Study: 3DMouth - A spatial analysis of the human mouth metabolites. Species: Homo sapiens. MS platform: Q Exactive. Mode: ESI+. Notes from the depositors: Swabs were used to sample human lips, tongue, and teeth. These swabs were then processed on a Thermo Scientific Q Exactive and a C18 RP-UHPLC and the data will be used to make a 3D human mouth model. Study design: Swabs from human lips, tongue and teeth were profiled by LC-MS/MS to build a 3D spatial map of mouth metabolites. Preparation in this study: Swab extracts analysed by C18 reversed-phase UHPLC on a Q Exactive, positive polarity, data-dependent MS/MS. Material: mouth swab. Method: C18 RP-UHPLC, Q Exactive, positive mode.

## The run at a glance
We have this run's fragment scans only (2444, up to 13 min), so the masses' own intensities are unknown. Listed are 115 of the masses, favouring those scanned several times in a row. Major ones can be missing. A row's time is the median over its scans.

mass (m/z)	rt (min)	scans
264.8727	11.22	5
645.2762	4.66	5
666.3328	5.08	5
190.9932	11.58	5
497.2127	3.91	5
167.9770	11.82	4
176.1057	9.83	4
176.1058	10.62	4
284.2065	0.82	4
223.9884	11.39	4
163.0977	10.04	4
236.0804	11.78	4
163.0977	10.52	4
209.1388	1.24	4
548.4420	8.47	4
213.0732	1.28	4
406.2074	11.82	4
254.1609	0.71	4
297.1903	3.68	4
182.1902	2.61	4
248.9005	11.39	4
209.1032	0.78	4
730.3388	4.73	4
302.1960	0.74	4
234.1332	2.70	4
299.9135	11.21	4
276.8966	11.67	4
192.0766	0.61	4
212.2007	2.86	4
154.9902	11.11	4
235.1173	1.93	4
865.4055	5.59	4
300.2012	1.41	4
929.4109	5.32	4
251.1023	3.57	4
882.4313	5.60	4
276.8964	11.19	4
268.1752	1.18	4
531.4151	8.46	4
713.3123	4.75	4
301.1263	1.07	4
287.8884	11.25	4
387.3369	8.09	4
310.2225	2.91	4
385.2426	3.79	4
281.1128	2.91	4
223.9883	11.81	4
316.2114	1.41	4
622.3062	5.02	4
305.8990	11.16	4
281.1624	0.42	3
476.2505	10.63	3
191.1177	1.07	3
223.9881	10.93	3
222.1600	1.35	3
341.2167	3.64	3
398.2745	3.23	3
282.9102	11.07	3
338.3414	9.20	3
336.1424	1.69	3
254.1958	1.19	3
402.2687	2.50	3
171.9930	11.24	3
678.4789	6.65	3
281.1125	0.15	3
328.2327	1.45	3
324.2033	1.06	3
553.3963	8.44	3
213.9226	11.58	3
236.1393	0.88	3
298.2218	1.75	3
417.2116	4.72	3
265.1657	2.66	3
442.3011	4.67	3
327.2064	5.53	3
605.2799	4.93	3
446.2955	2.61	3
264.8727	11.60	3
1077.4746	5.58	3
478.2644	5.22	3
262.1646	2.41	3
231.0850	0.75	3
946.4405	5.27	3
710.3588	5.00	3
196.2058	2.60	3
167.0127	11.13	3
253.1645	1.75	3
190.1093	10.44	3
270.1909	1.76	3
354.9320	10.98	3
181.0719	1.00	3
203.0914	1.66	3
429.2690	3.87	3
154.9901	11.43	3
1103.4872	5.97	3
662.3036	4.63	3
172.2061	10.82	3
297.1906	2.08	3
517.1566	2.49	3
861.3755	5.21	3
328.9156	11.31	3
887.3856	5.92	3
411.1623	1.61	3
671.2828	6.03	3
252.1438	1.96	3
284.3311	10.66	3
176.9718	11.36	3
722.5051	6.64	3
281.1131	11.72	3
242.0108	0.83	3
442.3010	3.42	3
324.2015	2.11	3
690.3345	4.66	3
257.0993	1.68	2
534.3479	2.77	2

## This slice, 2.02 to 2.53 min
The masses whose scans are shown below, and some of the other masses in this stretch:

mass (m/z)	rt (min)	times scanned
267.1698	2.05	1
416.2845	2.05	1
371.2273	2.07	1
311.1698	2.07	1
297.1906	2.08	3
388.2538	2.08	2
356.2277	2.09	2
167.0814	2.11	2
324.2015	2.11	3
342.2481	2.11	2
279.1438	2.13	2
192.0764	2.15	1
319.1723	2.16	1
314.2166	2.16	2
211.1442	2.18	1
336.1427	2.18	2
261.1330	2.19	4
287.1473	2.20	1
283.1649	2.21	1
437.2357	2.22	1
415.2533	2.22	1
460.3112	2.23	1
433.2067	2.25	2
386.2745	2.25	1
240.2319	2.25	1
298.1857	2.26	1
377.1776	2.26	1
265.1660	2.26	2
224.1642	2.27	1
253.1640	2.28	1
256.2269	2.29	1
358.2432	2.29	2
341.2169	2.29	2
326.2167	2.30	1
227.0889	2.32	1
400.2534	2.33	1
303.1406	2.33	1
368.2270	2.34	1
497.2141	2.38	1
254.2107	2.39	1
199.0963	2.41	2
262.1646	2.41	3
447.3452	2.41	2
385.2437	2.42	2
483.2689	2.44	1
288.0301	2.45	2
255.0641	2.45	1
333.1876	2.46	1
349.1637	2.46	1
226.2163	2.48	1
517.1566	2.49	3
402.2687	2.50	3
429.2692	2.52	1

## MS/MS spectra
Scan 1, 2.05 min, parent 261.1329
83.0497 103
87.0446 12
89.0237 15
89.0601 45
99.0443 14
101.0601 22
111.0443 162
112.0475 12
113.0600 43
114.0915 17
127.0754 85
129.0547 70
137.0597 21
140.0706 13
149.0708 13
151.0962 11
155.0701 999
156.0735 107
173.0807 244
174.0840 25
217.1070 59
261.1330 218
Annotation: Probably not a sample metabolite as such: magnesium adduct ion, MgC12H19N3O2+. Estimated probability 0.65.

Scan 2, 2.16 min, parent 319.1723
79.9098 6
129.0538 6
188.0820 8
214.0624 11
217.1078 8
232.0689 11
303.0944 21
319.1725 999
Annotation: Tentative composition C13H28NaO7+. This ion alone may not settle the call.

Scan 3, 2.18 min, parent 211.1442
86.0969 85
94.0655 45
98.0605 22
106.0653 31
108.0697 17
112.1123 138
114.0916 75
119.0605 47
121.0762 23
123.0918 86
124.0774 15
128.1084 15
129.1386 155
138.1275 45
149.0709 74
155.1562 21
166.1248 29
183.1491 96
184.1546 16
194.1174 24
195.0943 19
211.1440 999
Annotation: Fragment formulas: 183.1491 C10H19N2O+, 129.1386 C7H17N2+, 112.1123 C7H14N+. C11H19N2O2+; most likely C11H18N2O2 as [M+H]+. No structure assigned. Estimated probability 0.74.
Candidates for C11H18N2O2 [M+H]+, with the chance of each:
Cyclo(proline-leucine), CC(C)CC1NC(=O)C2CCCN2C1=O (0.15)
something else (0.85)

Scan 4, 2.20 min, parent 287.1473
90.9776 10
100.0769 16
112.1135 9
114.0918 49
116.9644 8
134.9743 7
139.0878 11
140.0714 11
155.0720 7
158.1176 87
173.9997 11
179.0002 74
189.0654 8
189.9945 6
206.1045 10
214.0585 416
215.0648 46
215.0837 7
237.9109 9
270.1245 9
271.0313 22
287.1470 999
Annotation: Tentative composition C13H20N4NaO2+. This ion alone may not settle the call. Estimated probability 0.70.

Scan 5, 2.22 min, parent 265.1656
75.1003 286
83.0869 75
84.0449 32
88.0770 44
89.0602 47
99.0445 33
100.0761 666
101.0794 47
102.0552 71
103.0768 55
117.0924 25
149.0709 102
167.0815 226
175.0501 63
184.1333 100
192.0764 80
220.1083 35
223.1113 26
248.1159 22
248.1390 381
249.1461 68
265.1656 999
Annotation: Fragment formulas: 248.1390 C13H18N3O2+, 167.0815 C8H11N2O2+, 100.0761 C5H10NO+. C13H21N4O2+; most likely C13H20N4O2 as [M+H]+. No structure assigned. Estimated probability 0.73.

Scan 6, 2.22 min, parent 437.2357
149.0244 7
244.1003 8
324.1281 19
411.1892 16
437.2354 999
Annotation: Composition C18H38NaO10+; not identified further. This ion alone may not settle the call.

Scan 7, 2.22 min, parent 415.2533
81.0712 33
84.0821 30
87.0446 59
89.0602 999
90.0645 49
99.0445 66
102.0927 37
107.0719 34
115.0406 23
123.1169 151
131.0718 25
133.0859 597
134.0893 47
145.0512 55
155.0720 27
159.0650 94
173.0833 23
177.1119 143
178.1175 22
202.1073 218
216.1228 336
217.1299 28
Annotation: Assigned product ions: 177.1119 C8H17O4+, 159.0650 C7H11O4+, 123.1169 C9H15+, 89.0602 C4H9O2+. Likely Nonaethylene glycol, OCCOCCOCCOCCOCCOCCOCCOCCOCCO (C18H38O10, [M+H]+). Estimated probability 0.86.
Candidates for C18H38O10 [M+H]+, with the chance of each:
Nonaethylene glycol, OCCOCCOCCOCCOCCOCCOCCOCCOCCO (0.86)
something else (0.14)

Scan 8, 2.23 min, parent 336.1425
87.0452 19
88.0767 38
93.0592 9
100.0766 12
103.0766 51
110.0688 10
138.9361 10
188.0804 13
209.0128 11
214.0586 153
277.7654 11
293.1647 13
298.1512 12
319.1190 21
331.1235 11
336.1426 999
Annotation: Tentative composition C16H19N5NaO2+. This ion alone may not settle the call. Estimated probability 0.71.

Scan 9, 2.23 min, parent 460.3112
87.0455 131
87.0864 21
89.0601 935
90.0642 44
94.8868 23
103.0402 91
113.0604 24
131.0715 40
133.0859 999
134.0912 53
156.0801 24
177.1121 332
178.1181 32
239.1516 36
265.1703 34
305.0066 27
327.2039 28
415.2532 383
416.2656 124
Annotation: Fragment formulas: 415.2532 C18H39O10+, 177.1121 C8H17O4+, 89.0601 C4H9O2+. Tentatively PEG-10EO, CCOCCOCCOCCOCCOCCOCCOCCOCCOCCO (C20H42O10, [M+NH4]+). Estimated probability 0.54.
Candidates for C20H42O10 [M+NH4]+, with the chance of each:
PEG-10EO, CCOCCOCCOCCOCCOCCOCCOCCOCCOCCO (0.54)
something else (0.46)

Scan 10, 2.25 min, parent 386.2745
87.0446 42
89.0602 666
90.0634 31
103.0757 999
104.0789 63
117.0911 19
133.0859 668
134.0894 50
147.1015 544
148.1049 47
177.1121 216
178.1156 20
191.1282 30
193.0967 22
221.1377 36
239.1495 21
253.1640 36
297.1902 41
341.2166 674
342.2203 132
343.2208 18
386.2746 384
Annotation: Assigned ions: 341.2166 C15H33O8+, 147.1015 C7H15O3+, 103.0757 C5H11O2+, 89.0602 C4H9O2+. Tentative composition C17H40NO8+. Estimated probability 0.59.

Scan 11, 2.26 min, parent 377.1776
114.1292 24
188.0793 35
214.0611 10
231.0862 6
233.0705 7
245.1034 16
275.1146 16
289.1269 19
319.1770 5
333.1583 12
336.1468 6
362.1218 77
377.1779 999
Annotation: Composition C15H30NaO9+; not identified further. This ion alone may not settle the call.

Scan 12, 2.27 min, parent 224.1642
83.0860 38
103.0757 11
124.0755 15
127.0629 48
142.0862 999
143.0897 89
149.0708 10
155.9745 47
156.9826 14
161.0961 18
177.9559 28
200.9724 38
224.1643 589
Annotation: C13H22NO2+; most likely C13H21NO2 as [M+H]+. No structure assigned. Estimated probability 0.85.

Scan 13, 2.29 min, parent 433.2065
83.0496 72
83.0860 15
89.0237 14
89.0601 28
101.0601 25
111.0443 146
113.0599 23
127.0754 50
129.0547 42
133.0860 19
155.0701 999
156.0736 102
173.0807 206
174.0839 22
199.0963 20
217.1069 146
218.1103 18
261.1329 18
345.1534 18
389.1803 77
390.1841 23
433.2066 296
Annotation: Peaks explained: 217.1069 C10H17O5+, 111.0443 C6H7O2+. Tentatively 1,4,7,14,17,20-hexaoxacyclohexacosane-8,13,21,26-tetrone, O=C1CCCCC(=O)OCCOCCOC(=O)CCCCC(=O)OCCOCCO1 (C20H32O10, [M+H]+). Estimated probability 0.67. Likely class: Carboxylic acids and derivatives.
Candidates for C20H32O10 [M+H]+, with the chance of each:
1,4,7,14,17,20-hexaoxacyclohexacosane-8,13,21,26-tetrone, O=C1CCCCC(=O)OCCOCCOC(=O)CCCCC(=O)OCCOCCO1 (0.67)
something else (0.33)

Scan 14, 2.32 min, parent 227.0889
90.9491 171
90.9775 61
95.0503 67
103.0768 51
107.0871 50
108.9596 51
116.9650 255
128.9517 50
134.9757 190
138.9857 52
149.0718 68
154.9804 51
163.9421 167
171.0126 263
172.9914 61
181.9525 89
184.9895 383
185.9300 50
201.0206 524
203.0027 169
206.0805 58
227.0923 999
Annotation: Reads as inorganic or metal-containing ion. A better scan would help confirm this. Estimated probability 0.77.

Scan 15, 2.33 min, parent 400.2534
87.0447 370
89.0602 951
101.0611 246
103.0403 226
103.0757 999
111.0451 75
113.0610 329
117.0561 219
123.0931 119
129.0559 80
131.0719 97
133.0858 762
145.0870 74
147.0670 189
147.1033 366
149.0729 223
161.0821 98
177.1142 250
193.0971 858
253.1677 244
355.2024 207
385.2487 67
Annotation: Assigned ions: 103.0757 C5H11O2+, 89.0602 C4H9O2+. Tentative composition C17H38NO9+. Estimated probability 0.82.

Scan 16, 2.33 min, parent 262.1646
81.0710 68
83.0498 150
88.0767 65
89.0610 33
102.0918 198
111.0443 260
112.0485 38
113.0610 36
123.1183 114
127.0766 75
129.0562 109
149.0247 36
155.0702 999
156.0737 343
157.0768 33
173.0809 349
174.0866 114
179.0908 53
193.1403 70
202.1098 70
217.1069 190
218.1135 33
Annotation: Tentative composition C12H24NO5+. A better scan would help confirm this.

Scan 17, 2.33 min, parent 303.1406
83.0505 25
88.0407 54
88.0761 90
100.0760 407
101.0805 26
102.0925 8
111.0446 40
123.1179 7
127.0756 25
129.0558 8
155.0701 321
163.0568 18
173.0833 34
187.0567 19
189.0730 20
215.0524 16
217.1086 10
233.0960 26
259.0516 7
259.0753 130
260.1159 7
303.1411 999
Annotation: Composition C12H24NaO7+; not identified further. This ion alone may not settle the call.

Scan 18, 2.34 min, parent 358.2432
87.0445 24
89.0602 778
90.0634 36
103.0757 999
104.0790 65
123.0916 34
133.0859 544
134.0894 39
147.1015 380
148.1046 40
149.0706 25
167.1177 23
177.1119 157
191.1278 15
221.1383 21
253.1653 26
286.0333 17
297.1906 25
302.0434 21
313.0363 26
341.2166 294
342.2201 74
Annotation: Assigned ions: 103.0757 C5H11O2+, 89.0602 C4H9O2+. Likely COCCOCCOCCOCCOCCOCCOCCO (C15H32O8, [M+NH4]+). Estimated probability 0.76. Likely class: Organooxygen compounds.
Candidates for C15H32O8 [M+NH4]+, with the chance of each:
COCCOCCOCCOCCOCCOCCOCCO (0.76)
something else (0.24)

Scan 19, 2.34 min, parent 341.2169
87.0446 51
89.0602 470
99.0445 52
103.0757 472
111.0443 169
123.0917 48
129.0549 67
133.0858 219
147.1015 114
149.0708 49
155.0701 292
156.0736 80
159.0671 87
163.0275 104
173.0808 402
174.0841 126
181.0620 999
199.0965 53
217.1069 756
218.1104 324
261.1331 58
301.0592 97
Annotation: Appears at about the same time as scan 18, and the two masses fit one molecule, C15H32O8, as [M+NH4]+ there and [M+H]+ here. So this ion is probably C15H33O8+.

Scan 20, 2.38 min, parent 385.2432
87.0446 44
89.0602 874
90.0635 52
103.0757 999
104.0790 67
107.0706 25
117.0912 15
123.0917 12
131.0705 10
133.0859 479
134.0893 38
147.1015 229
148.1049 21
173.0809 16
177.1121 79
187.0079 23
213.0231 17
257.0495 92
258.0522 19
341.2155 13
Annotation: Assigned product ions: 147.1015 C7H15O3+, 103.0757 C5H11O2+, 89.0602 C4H9O2+. Tentatively COCCOCCOCCOCCOCCOCCOCCOCCO (C17H36O9, [M+H]+). Estimated probability 0.53. Likely class: Organooxygen compounds.
Candidates for C17H36O9 [M+H]+, with the chance of each:
COCCOCCOCCOCCOCCOCCOCCOCCO (0.53)
something else (0.47)

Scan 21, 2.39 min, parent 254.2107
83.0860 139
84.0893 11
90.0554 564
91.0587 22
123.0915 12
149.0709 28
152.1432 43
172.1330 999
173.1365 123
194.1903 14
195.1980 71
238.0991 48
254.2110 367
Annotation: Peaks explained: 172.1330 C9H18NO2+, 90.0554 C3H8NO2+. Tentative composition C15H28NO2+. Estimated probability 0.55.

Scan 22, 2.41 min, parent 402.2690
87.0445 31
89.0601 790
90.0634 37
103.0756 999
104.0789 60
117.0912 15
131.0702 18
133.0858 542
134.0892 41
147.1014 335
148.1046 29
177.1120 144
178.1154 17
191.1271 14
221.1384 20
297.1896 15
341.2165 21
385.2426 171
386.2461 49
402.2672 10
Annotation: Comes out with scan 20, and the two masses fit one molecule, C17H36O9, as [M+H]+ there and [M+NH4]+ here. Assigned ions: 385.2426 C17H37O9+, 147.1014 C7H15O3+, 103.0756 C5H11O2+, 89.0601 C4H9O2+. Likely COCCOCCOCCOCCOCCOCCOCCOCCO (C17H36O9, [M+NH4]+). Estimated probability 0.77.
Candidates for C17H36O9 [M+NH4]+, with the chance of each:
COCCOCCOCCOCCOCCOCCOCCOCCO (0.77)
something else (0.23)

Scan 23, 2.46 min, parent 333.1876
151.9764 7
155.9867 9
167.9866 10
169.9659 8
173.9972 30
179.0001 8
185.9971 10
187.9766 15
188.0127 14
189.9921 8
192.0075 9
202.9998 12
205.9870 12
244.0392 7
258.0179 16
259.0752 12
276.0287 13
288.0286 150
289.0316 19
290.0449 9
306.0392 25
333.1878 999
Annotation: Composition C14H30NaO7+; not identified further. This ion alone may not settle the call.

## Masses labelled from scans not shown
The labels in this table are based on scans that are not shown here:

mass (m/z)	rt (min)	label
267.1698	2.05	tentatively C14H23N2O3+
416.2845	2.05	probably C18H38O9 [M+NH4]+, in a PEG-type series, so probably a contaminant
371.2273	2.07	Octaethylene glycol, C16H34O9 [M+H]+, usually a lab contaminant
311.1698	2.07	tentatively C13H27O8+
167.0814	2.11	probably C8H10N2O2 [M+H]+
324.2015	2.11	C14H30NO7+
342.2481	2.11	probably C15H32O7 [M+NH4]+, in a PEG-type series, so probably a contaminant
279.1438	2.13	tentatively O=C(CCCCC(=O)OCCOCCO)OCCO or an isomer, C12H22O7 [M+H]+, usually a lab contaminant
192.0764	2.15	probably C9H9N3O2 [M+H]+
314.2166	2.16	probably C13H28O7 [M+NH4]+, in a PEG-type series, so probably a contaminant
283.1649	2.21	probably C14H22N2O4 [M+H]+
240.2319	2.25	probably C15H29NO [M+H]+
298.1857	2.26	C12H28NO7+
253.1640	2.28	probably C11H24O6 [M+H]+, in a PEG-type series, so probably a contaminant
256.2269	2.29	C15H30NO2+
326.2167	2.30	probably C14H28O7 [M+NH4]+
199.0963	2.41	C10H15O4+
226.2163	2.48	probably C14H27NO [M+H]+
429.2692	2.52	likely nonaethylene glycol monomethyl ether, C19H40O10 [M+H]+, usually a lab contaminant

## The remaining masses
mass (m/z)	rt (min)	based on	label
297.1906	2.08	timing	probably [M+H]+ of the molecule that gives 314.2166 (C13H28O7), in a PEG-type series, so probably a contaminant
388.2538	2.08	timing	probably [M+NH4]+ of the molecule that gives 371.2273 (Octaethylene glycol), usually a lab contaminant
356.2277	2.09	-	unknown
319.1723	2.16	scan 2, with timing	probably [M+Na]+ of the molecule that gives 314.2166 (C13H28O7), in a PEG-type series, so probably a contaminant
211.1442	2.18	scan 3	probably C11H18N2O2 [M+H]+
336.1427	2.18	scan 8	tentatively C16H19N5NaO2+
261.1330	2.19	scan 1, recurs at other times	probably a magnesium adduct ion (perhaps background, or a peak's tail)
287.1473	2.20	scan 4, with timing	probably [M+Na]+ of the molecule that gives 265.1660 (C13H20N4O2)
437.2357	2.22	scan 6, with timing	probably [M+Na]+ of the molecule that gives 415.2533 (likely Nonaethylene glycol), usually a lab contaminant
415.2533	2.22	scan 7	likely Nonaethylene glycol, C18H38O10 [M+H]+, usually a lab contaminant
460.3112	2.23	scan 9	tentatively PEG-10EO, C20H42O10 [M+NH4]+, usually a lab contaminant
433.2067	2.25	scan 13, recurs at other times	tentatively 1,4,7,14,17,20-hexaoxacyclohexacosane-8,13,21,26-tetrone, C20H32O10 [M+H]+, usually a lab contaminant (perhaps background, or a peak's tail)
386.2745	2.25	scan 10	tentatively C17H40NO8+, in a PEG-type series, so probably a contaminant
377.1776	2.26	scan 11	probably C15H30NaO9+
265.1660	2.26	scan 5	probably C13H20N4O2 [M+H]+
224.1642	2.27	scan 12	probably C13H21NO2 [M+H]+
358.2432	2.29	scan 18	likely COCCOCCOCCOCCOCCOCCOCCO, C15H32O8 [M+NH4]+, usually a lab contaminant
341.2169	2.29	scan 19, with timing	probably [M+H]+ of the molecule that gives 358.2432 (likely COCCOCCOCCOCCOCCOCCOCCO), usually a lab contaminant
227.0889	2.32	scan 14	probably an inorganic or metal-containing ion
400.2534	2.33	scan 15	tentatively C17H38NO9+
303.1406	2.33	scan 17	probably C12H24NaO7+
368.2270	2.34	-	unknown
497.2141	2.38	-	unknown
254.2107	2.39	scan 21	tentatively C15H28NO2+
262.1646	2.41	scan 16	tentatively C12H24NO5+, in a PEG-type series, so probably a contaminant
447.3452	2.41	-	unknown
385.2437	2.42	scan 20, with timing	probably [M+H]+ of the molecule that gives 402.2687 (likely COCCOCCOCCOCCOCCOCCOCCOCCO), usually a lab contaminant
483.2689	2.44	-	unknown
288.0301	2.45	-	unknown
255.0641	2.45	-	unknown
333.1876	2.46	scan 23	probably C14H30NaO7+
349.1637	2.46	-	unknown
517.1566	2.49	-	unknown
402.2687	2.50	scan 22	likely COCCOCCOCCOCCOCCOCCOCCOCCO, C17H36O9 [M+NH4]+, usually a lab contaminant

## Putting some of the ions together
- At 2.07 min, 2 masses probably come from one molecule, Octaethylene glycol (C16H34O9), usually a lab contaminant: 371.2273 [M+H]+ and 388.2538 [M+NH4]+.
- At 2.16 min, 3 masses probably come from one molecule, C13H28O7, in a PEG-type series, so probably a contaminant: 314.2166 [M+NH4]+, 297.1906 [M+H]+ and 319.1723 [M+Na]+.
- At 2.22 min, 2 masses probably come from one molecule, likely Nonaethylene glycol (C18H38O10), usually a lab contaminant: 415.2533 [M+H]+ and 437.2357 [M+Na]+.
- At 2.26 min, 2 masses probably come from one molecule, C13H20N4O2: 265.1660 [M+H]+ and 287.1473 [M+Na]+.
- At 2.29 min, 2 masses probably come from one molecule, likely COCCOCCOCCOCCOCCOCCOCCO (C15H32O8), usually a lab contaminant: 358.2432 [M+NH4]+ and 341.2169 [M+H]+.
- At 2.50 min, 2 masses probably come from one molecule, likely COCCOCCOCCOCCOCCOCCOCCOCCO (C17H36O9), usually a lab contaminant: 402.2687 [M+NH4]+ and 385.2437 [M+H]+.